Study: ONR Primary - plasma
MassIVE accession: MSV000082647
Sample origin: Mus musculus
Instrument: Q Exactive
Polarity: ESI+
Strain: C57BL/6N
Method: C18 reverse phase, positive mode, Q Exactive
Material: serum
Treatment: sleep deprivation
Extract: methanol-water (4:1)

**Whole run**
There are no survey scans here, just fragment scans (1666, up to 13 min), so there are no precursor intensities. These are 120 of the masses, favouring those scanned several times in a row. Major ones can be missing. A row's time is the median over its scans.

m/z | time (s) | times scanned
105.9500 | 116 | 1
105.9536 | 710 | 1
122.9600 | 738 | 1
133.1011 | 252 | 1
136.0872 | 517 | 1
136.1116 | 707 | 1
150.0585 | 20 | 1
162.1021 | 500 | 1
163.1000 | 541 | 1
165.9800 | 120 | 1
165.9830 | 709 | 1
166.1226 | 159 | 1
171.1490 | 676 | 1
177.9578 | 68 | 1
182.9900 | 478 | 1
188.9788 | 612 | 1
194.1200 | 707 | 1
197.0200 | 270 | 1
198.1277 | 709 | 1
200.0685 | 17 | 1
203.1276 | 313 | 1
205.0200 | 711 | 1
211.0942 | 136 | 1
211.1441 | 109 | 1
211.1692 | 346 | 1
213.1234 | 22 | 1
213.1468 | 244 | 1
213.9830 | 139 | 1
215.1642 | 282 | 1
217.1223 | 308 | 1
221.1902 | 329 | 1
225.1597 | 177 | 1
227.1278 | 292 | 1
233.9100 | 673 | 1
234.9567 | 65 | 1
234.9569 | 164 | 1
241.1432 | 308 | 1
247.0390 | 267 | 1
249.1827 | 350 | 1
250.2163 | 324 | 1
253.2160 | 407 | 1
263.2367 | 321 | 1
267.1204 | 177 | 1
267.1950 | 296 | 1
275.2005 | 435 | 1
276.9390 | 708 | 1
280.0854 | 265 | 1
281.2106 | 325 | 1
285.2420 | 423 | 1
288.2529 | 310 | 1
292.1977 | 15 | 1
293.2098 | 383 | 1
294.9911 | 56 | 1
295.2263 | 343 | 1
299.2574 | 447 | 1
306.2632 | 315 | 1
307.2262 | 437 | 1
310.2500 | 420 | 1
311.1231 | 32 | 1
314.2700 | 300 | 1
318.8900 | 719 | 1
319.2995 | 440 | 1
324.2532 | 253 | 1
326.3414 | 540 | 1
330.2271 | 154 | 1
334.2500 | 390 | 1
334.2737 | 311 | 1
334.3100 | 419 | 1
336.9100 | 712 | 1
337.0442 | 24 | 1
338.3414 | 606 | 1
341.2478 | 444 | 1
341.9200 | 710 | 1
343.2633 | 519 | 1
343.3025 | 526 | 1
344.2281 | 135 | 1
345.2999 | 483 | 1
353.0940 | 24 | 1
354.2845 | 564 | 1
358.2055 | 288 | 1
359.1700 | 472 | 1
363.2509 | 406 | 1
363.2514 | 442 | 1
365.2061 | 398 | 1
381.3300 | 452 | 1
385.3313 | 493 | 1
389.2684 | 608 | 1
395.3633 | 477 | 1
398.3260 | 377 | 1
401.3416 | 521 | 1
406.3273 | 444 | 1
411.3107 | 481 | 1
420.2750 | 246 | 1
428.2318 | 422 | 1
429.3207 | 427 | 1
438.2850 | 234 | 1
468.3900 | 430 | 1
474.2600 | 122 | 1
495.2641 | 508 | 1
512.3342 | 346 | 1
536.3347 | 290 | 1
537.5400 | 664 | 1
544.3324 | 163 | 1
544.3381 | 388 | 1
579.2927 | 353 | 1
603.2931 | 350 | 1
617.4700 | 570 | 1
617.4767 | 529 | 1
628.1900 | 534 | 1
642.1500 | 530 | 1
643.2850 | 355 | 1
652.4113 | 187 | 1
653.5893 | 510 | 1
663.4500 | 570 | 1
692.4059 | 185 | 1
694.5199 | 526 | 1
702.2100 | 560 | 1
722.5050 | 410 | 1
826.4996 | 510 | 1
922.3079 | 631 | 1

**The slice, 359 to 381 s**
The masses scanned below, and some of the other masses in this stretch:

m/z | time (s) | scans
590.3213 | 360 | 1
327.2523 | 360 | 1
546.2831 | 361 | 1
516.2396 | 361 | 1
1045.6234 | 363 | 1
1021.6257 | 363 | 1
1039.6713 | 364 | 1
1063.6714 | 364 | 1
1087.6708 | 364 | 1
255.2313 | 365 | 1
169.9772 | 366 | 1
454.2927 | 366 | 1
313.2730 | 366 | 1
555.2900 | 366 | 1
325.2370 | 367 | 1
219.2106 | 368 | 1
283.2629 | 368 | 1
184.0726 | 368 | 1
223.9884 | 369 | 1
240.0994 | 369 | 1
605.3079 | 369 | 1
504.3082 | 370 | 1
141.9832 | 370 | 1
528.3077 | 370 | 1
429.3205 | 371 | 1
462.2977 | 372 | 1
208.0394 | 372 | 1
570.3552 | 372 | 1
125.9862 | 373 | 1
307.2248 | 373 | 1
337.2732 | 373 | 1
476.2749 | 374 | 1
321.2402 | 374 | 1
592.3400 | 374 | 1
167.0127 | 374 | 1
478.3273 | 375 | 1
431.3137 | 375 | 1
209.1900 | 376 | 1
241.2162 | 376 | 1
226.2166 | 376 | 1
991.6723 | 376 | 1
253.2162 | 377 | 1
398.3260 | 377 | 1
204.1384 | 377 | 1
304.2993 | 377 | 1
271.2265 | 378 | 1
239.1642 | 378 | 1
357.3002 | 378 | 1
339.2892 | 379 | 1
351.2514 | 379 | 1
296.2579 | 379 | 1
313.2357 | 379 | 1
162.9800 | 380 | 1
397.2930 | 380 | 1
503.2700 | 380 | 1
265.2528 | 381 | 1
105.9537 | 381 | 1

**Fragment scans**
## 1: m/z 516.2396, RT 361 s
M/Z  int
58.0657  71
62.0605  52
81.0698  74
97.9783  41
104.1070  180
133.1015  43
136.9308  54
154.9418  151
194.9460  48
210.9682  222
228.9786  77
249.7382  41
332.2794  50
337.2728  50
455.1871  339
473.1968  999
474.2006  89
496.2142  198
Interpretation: By mass alone: 104.1070 C5H14NO+, 81.0698 C6H9+, 62.0605 C2H8NO+, 58.0657 C3H8N+. Possible markers: 104.1070 (choline).

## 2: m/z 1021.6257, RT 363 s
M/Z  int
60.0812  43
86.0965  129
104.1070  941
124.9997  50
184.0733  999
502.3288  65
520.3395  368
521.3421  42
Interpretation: By mass alone: 104.1070 C5H14NO+, 86.0965 C5H12N+. Possible markers: 104.1070 (choline).

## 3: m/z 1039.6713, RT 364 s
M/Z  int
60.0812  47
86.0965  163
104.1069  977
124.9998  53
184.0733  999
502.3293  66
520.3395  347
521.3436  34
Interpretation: Best ion formula, uncertain: C52H101N2O14P2+. Estimated probability 0.84.
Peak formulas, by exact mass:
- 60.0812 C3H10N+
- 86.0965 C5H12N+
- 104.1069 C5H14NO+
- 124.9998 C2H6O4P+
- 184.0733 C5H15NO4P+
- 502.3293 C26H49NO6P+

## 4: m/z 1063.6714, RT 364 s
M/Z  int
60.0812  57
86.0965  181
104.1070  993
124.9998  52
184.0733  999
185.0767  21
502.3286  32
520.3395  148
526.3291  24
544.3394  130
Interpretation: By mass alone: 104.1070 C5H14NO+, 86.0965 C5H12N+, 60.0812 C3H10N+. Possible markers: 104.1070 (choline).

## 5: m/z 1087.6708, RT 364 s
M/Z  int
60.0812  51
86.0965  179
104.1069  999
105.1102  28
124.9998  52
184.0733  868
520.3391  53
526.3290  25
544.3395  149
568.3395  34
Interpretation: Best ion formula, uncertain: C56H101N2O14P2+. Estimated probability 0.59.
Peak formulas, by exact mass:
- 60.0812 C3H10N+
- 86.0965 C5H12N+
- 104.1069 C5H14NO+
- 124.9998 C2H6O4P+
- 184.0733 C5H15NO4P+

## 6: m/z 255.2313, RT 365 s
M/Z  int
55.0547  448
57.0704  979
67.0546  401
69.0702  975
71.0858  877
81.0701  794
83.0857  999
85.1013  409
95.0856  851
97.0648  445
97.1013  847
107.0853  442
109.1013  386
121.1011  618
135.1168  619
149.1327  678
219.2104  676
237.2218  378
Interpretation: The ion is C16H31O2+. Estimated probability 1.00.
Peak formulas, by exact mass:
- 55.0547 C4H7+
- 57.0704 C4H9+
- 67.0546 C5H7+
- 69.0702 C5H9+
- 71.0858 C5H11+
- 81.0701 C6H9+
- 83.0857 C6H11+
- 85.1013 C6H13+
- 95.0856 C7H11+
- 97.0648 C6H9O+
- 97.1013 C7H13+
- 107.0853 C8H11+
- 109.1013 C8H13+
- 121.1011 C9H13+
- 135.1168 C10H15+
- 219.2104 C16H27+ (2 H2O lost)
- 237.2218 C16H29O+ (H2O lost)

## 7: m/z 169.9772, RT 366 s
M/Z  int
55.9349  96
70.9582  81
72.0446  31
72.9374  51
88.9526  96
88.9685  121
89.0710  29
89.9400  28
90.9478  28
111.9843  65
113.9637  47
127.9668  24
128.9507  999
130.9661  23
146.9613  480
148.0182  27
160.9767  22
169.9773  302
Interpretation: Reads as inorganic or metal-containing ion. Estimated probability 0.80.

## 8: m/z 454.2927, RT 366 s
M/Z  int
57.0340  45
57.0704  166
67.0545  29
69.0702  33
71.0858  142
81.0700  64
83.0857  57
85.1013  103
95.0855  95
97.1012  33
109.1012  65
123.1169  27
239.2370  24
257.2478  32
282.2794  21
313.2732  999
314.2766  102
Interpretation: Fragments are those of a lysophosphatidylethanolamine. Mass fits LPE 16:0, C21H44NO7P, as [M+H]+. The spectrum gives chain length, not branching or attachment site.
Peak formulas, by exact mass:
- 57.0340 C3H5O+
- 57.0704 C4H9+
- 71.0858 C5H11+
- 81.0700 C6H9+
- 83.0857 C6H11+
- 85.1013 C6H13+
- 95.0855 C7H11+
- 109.1012 C8H13+
- 313.2732 C19H37O3+

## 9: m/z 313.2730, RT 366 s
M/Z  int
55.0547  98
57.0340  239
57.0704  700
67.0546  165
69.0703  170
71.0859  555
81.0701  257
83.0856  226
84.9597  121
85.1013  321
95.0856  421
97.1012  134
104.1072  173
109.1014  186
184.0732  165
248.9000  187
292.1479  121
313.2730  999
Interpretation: The ion is C19H37O3+. Possibly formed in the source. Estimated probability 1.00.
Peak formulas, by exact mass:
- 55.0547 C4H7+
- 57.0340 C3H5O+
- 57.0704 C4H9+
- 67.0546 C5H7+
- 69.0703 C5H9+
- 71.0859 C5H11+
- 81.0701 C6H9+
- 83.0856 C6H11+
- 85.1013 C6H13+
- 95.0856 C7H11+
- 97.1012 C7H13+
- 109.1014 C8H13+
- 313.2730 C19H37O3+ (precursor)

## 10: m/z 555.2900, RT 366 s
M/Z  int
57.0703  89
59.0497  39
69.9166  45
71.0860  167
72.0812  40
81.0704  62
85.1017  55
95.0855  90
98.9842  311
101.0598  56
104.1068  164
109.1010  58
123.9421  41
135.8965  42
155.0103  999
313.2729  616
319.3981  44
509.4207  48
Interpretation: A weak lead: LPI 16:0, C25H49O12P, [M+H-H2O]+. Estimated probability 0.63.
Peak formulas, by exact mass:
- 57.0703 C4H9+
- 71.0860 C5H11+
- 81.0704 C6H9+
- 85.1017 C6H13+
- 95.0855 C7H11+
- 98.9842 H4O4P+
- 101.0598 C5H9O2+
- 109.1010 C8H13+
- 155.0103 C3H8O5P+
- 313.2729 C19H37O3+

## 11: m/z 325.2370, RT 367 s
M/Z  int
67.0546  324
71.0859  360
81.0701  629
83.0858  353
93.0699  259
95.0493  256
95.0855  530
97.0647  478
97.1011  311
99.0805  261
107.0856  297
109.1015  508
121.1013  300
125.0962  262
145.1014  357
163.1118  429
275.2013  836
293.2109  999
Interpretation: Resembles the [M+H-H2O]+ spectrum of FA 18:2;O3 (m/z 311.2217); the precursor differs by +CH2. Ion formula C19H33O4+. The formula is firmer than the structure.
Peak formulas, by exact mass:
- 67.0546 C5H7+
- 81.0701 C6H9+
- 83.0858 C6H11+
- 93.0699 C7H9+
- 95.0493 C6H7O+
- 95.0855 C7H11+
- 97.0647 C6H9O+
- 97.1011 C7H13+
- 107.0856 C8H11+
- 109.1015 C8H13+
- 121.1013 C9H13+
- 125.0962 C8H13O+
- 145.1014 C11H13+
- 163.1118 C11H15O+
- 275.2013 C18H27O2+
- 293.2109 C18H29O3+ (CH4O lost)

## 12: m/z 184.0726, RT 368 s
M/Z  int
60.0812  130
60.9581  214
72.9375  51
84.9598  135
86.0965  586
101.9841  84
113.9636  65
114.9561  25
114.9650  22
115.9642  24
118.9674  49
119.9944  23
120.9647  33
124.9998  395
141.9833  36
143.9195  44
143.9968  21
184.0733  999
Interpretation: [M]+ of C5H15NO4P, probably Phosphocholine, C[N+](C)(C)CCOP(=O)([O-])O. Estimated probability 0.84.
Peak formulas, by exact mass:
- 60.0812 C3H10N+ protonated trimethylamine
- 86.0965 C5H12N+ (H3PO4 lost)
- 124.9998 C2H6O4P+ (C3H9N lost)
- 184.0733 C5H15NO4P+ (precursor)
Possible structures for C5H14NO4P [M]+ (probability):
- Phosphocholine, C[N+](C)(C)CCOP(=O)([O-])O (0.84)
- something else (0.16)

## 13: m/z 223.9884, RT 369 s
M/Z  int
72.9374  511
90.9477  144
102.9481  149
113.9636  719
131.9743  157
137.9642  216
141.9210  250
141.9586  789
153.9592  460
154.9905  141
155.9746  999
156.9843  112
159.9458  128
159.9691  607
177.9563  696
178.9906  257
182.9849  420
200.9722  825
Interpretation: Reads as inorganic or metal-containing ion. Estimated probability 0.80.

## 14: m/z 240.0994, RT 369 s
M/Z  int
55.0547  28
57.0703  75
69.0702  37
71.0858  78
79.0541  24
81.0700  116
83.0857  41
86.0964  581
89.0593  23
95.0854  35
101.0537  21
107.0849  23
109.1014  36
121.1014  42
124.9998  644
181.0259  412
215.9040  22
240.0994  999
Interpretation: The ion is C8H19NO5P+. Estimated probability 1.00.
Peak formulas, by exact mass:
- 55.0547 C4H7+
- 57.0703 C4H9+
- 69.0702 C5H9+
- 71.0858 C5H11+
- 81.0700 C6H9+
- 83.0857 C6H11+
- 86.0964 C5H12N+
- 95.0854 C7H11+
- 109.1014 C8H13+
- 124.9998 C2H6O4P+
- 181.0259 C5H10O5P+ (C3H9N lost)
- 240.0994 C8H19NO5P+ (precursor)

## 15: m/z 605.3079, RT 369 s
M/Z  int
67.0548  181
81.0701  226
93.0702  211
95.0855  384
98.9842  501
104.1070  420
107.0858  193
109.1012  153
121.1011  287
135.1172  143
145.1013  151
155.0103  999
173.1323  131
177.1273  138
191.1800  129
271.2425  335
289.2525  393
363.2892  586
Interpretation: Best ion formula, uncertain: C29H50O11P+. Estimated probability 0.71.
Peak formulas, by exact mass:
- 67.0548 C5H7+
- 81.0701 C6H9+
- 93.0702 C7H9+
- 95.0855 C7H11+
- 98.9842 H4O4P+
- 107.0858 C8H11+
- 109.1012 C8H13+
- 121.1011 C9H13+
- 135.1172 C10H15+
- 145.1013 C11H13+
- 155.0103 C3H8O5P+
- 173.1323 C13H17+
- 177.1273 C12H17O+
- 191.1800 C14H23+
- 271.2425 C20H31+
- 289.2525 C20H33O+
- 363.2892 C23H39O3+

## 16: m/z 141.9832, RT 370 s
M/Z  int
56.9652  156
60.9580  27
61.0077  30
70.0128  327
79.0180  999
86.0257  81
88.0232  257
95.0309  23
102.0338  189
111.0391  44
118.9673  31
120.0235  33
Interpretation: By mass alone: 79.0180 C5H3O+.

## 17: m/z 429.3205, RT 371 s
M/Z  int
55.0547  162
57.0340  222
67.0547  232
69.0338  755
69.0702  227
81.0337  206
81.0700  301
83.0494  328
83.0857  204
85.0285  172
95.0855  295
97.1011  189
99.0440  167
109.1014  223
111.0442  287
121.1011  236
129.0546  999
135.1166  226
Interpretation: [M+H]+ of C24H44O6; a weak lead is Sorbitan monooleate, CCCCCCCCC=CCCCCCCCC(=O)OCC(O)C1OCC(O)C1O or something close to it. Estimated probability 0.52.
Peak formulas, by exact mass:
- 55.0547 C4H7+
- 57.0340 C3H5O+
- 67.0547 C5H7+
- 69.0338 C4H5O+
- 69.0702 C5H9+
- 81.0337 C5H5O+
- 81.0700 C6H9+
- 83.0494 C5H7O+
- 83.0857 C6H11+
- 85.0285 C4H5O2+
- 95.0855 C7H11+
- 97.1011 C7H13+
- 99.0440 C5H7O2+
- 109.1014 C8H13+
- 111.0442 C6H7O2+
- 121.1011 C9H13+
- 129.0546 C6H9O3+
- 135.1166 C10H15+
Possible structures for C24H44O6 [M+H]+ (probability):
- Sorbitan monooleate, CCCCCCCCC=CCCCCCCCC(=O)OCC(O)C1OCC(O)C1O (0.38)
- CCCCCCCCC=CCCCCCCCC(=O)OC(CO)C1OCC(O)C1O (0.05)
- something else (0.57)

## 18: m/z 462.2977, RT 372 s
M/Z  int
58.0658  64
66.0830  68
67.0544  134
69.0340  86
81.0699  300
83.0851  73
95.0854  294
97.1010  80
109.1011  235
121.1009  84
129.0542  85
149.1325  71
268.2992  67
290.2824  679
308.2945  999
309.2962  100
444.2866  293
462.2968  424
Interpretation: A weak lead: LPE 18:1, C23H46NO7P, [M+H-H2O]+. Estimated probability 0.61.
Peak formulas, by exact mass:
- 58.0658 C3H8N+
- 67.0544 C5H7+
- 69.0340 C4H5O+
- 81.0699 C6H9+
- 83.0851 C6H11+
- 95.0854 C7H11+
- 97.1010 C7H13+
- 109.1011 C8H13+
- 121.1009 C9H13+
- 129.0542 C6H9O3+
- 149.1325 C11H17+
- 268.2992 C18H38N+
- 308.2945 C20H38NO+
- 444.2866 C23H43NO5P+ (H2O lost)
- 462.2968 C23H45NO6P+ (precursor)

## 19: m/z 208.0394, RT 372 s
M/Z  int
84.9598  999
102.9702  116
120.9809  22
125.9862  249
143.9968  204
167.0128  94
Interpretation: Reads as calcium adduct ion (CaC7H10N3O2+). Estimated probability 0.80.

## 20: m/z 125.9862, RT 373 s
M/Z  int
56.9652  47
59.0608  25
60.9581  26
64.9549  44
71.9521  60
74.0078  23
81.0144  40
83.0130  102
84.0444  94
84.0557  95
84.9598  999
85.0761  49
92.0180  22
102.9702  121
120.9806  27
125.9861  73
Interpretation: Reads as calcium adduct ion (CaC3H4NO2+). Estimated probability 0.65.

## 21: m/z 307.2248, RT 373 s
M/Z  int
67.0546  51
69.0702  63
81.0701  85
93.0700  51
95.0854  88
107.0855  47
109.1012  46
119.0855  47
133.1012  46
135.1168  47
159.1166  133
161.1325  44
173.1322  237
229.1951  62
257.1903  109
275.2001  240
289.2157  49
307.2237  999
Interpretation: By mass alone: 173.1322 C13H17+, 161.1325 C12H17+, 159.1166 C12H15+, 119.0855 C9H11+, 109.1012 C8H13+, 107.0855 C8H11+, 95.0854 C7H11+, 93.0700 C7H9+, 81.0701 C6H9+, 69.0702 C5H9+, 67.0546 C5H7+.

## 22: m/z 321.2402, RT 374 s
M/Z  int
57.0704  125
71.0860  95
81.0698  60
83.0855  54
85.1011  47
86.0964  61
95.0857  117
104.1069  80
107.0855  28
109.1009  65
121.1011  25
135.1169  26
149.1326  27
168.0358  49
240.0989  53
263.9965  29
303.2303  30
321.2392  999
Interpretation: Losses from the precursor: H2O to 303.2303. By mass alone: 121.1011 C9H13+, 109.1009 C8H13+, 107.0855 C8H11+, 104.1069 C5H14NO+, 95.0857 C7H11+, 86.0964 C5H12N+, 85.1011 C6H13+, 83.0855 C6H11+, 81.0698 C6H9+, 71.0860 C5H11+, 57.0704 C4H9+. Possible markers: 104.1069 (choline).

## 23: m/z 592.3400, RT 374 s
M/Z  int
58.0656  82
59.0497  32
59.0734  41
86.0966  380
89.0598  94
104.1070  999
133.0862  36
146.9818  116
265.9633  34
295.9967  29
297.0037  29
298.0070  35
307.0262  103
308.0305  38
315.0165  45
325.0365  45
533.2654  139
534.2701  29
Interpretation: Probably LPC 22:5, C30H52NO7P, as [M+Na]+. Estimated probability 0.85.
Peak formulas, by exact mass:
- 58.0656 C3H8N+
- 86.0966 C5H12N+
- 104.1070 C5H14NO+
- 146.9818 C2H5NaO4P+
- 533.2654 C27H43NaO7P+ (C3H9N lost)

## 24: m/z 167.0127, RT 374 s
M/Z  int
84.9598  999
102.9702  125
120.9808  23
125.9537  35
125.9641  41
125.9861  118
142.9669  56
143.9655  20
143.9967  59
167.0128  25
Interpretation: Reads as inorganic or metal-containing ion. Estimated probability 0.80.

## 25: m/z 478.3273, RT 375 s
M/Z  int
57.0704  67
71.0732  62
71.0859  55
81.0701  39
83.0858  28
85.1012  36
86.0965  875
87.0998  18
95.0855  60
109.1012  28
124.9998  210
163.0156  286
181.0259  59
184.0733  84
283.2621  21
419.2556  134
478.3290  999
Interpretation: Probably LPC 16:0, C24H50NO7P, as [M+H-H2O]+. Estimated probability 0.82.
Peak formulas, by exact mass:
- 57.0704 C4H9+
- 71.0859 C5H11+
- 81.0701 C6H9+
- 85.1012 C6H13+
- 86.0965 C5H12N+
- 95.0855 C7H11+
- 124.9998 C2H6O4P+
- 163.0156 C5H8O4P+
- 181.0259 C5H10O5P+
- 184.0733 C5H15NO4P+
- 419.2556 C21H40O6P+ (C3H9N lost)
- 478.3290 C24H49NO6P+ (precursor)

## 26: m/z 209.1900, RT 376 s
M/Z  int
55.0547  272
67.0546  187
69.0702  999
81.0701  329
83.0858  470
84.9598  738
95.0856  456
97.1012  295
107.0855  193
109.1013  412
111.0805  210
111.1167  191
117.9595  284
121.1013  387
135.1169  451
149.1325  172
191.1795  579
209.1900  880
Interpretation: Likely formula C14H26O2 ([M+H-H2O]+, ion C14H25O+). Estimated probability 0.87.
Peak formulas, by exact mass:
- 55.0547 C4H7+
- 67.0546 C5H7+
- 69.0702 C5H9+
- 81.0701 C6H9+
- 83.0858 C6H11+
- 95.0856 C7H11+
- 97.1012 C7H13+
- 107.0855 C8H11+
- 109.1013 C8H13+
- 111.0805 C7H11O+ (C7H14 lost)
- 111.1167 C8H15+ (C6H10O lost)
- 121.1013 C9H13+ (C5H12O lost)
- 135.1169 C10H15+ (C4H10O lost)
- 149.1325 C11H17+ (C3H8O lost)
- 191.1795 C14H23+ (H2O lost)
- 209.1900 C14H25O+ (precursor)

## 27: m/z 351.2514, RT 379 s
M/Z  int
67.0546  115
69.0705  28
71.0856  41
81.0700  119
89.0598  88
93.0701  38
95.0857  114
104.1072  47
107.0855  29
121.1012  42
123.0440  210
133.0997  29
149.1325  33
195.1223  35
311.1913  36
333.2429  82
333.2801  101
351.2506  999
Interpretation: By mass alone: 149.1325 C11H17+, 123.0440 C7H7O2+, 121.1012 C9H13+, 107.0855 C8H11+, 104.1072 C5H14NO+, 95.0857 C7H11+, 93.0701 C7H9+, 89.0598 C4H9O2+, 81.0700 C6H9+, 71.0856 C5H11+, 69.0705 C5H9+, 67.0546 C5H7+. Possible markers: 104.1072 (choline), 89.0598 (polyethylene glycol unit).

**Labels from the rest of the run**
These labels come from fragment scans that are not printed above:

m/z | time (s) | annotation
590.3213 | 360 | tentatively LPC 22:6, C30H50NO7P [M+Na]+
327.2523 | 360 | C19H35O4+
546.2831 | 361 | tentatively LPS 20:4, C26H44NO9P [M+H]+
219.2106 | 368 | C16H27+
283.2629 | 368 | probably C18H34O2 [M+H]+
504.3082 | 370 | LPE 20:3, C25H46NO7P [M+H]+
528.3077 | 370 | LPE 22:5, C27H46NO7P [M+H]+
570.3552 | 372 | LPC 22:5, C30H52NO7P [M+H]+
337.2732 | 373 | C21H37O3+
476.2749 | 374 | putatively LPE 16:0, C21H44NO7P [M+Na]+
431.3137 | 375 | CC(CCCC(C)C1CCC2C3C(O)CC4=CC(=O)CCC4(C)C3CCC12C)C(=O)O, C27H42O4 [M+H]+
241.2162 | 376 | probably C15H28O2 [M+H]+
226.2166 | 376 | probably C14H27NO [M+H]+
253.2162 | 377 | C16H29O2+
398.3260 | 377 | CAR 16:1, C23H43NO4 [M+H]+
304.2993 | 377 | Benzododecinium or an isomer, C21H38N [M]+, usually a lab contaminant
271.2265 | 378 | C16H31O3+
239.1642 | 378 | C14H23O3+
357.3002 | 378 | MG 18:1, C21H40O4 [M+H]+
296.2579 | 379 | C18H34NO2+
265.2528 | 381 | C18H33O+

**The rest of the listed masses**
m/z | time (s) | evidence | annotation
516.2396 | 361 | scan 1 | unknown
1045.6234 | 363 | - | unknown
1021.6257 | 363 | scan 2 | unknown
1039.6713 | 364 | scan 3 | tentatively C52H101N2O14P2+
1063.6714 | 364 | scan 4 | unknown
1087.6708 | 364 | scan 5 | tentatively C56H101N2O14P2+
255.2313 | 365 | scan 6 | C16H31O2+
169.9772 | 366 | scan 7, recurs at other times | probably an inorganic or metal-containing ion (perhaps background, or a peak's tail)
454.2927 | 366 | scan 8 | LPE 16:0, C21H44NO7P [M+H]+
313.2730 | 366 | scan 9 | C19H37O3+
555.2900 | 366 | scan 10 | tentatively LPI 16:0, C25H49O12P [M+H-H2O]+
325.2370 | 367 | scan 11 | C19H33O4+
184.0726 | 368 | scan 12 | likely Phosphocholine, C5H15NO4P [M]+
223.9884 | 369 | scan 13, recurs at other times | probably an inorganic or metal-containing ion (perhaps background, or a peak's tail)
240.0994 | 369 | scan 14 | C8H19NO5P+
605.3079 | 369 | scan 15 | tentatively C29H50O11P+
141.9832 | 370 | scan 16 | unknown
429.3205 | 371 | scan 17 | tentatively Sorbitan monooleate or an isomer, C24H44O6 [M+H]+, usually a lab contaminant
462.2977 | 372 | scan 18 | tentatively LPE 18:1, C23H46NO7P [M+H-H2O]+
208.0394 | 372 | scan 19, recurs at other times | probably a calcium adduct ion (perhaps background, or a peak's tail)
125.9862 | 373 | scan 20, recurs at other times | probably a calcium adduct ion (perhaps background, or a peak's tail)
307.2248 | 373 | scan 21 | unknown
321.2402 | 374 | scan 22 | unknown
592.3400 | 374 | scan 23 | likely LPC 22:5, C30H52NO7P [M+Na]+
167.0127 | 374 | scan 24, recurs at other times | probably an inorganic or metal-containing ion (perhaps background, or a peak's tail)
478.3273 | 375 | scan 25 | likely LPC 16:0, C24H50NO7P [M+H-H2O]+
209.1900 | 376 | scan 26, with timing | probably [M+H-NH3]+ of the molecule that gives 226.2166 (C14H27NO)
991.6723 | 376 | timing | probably [2M+H]+ of the molecule that gives 478.3273 (likely LPC 16:0)
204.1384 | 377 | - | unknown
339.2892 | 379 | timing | probably [M+H-H2O]+ of the molecule that gives 357.3002 (MG 18:1)
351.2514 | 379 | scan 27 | unknown
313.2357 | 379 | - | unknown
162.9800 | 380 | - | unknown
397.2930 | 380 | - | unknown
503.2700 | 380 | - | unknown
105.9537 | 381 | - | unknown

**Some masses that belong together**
- At 375 s, 2 masses probably come from one molecule, likely LPC 16:0 (C24H50NO7P): 478.3273 [M+H-H2O]+ and 991.6723 [2M+H]+.
- At 376 s, 2 masses probably come from one molecule, C14H27NO: 226.2166 [M+H]+ and 209.1900 [M+H-NH3]+.
- At 378 s, 2 masses probably come from one molecule, MG 18:1 (C21H40O4): 357.3002 [M+H]+ and 339.2892 [M+H-H2O]+.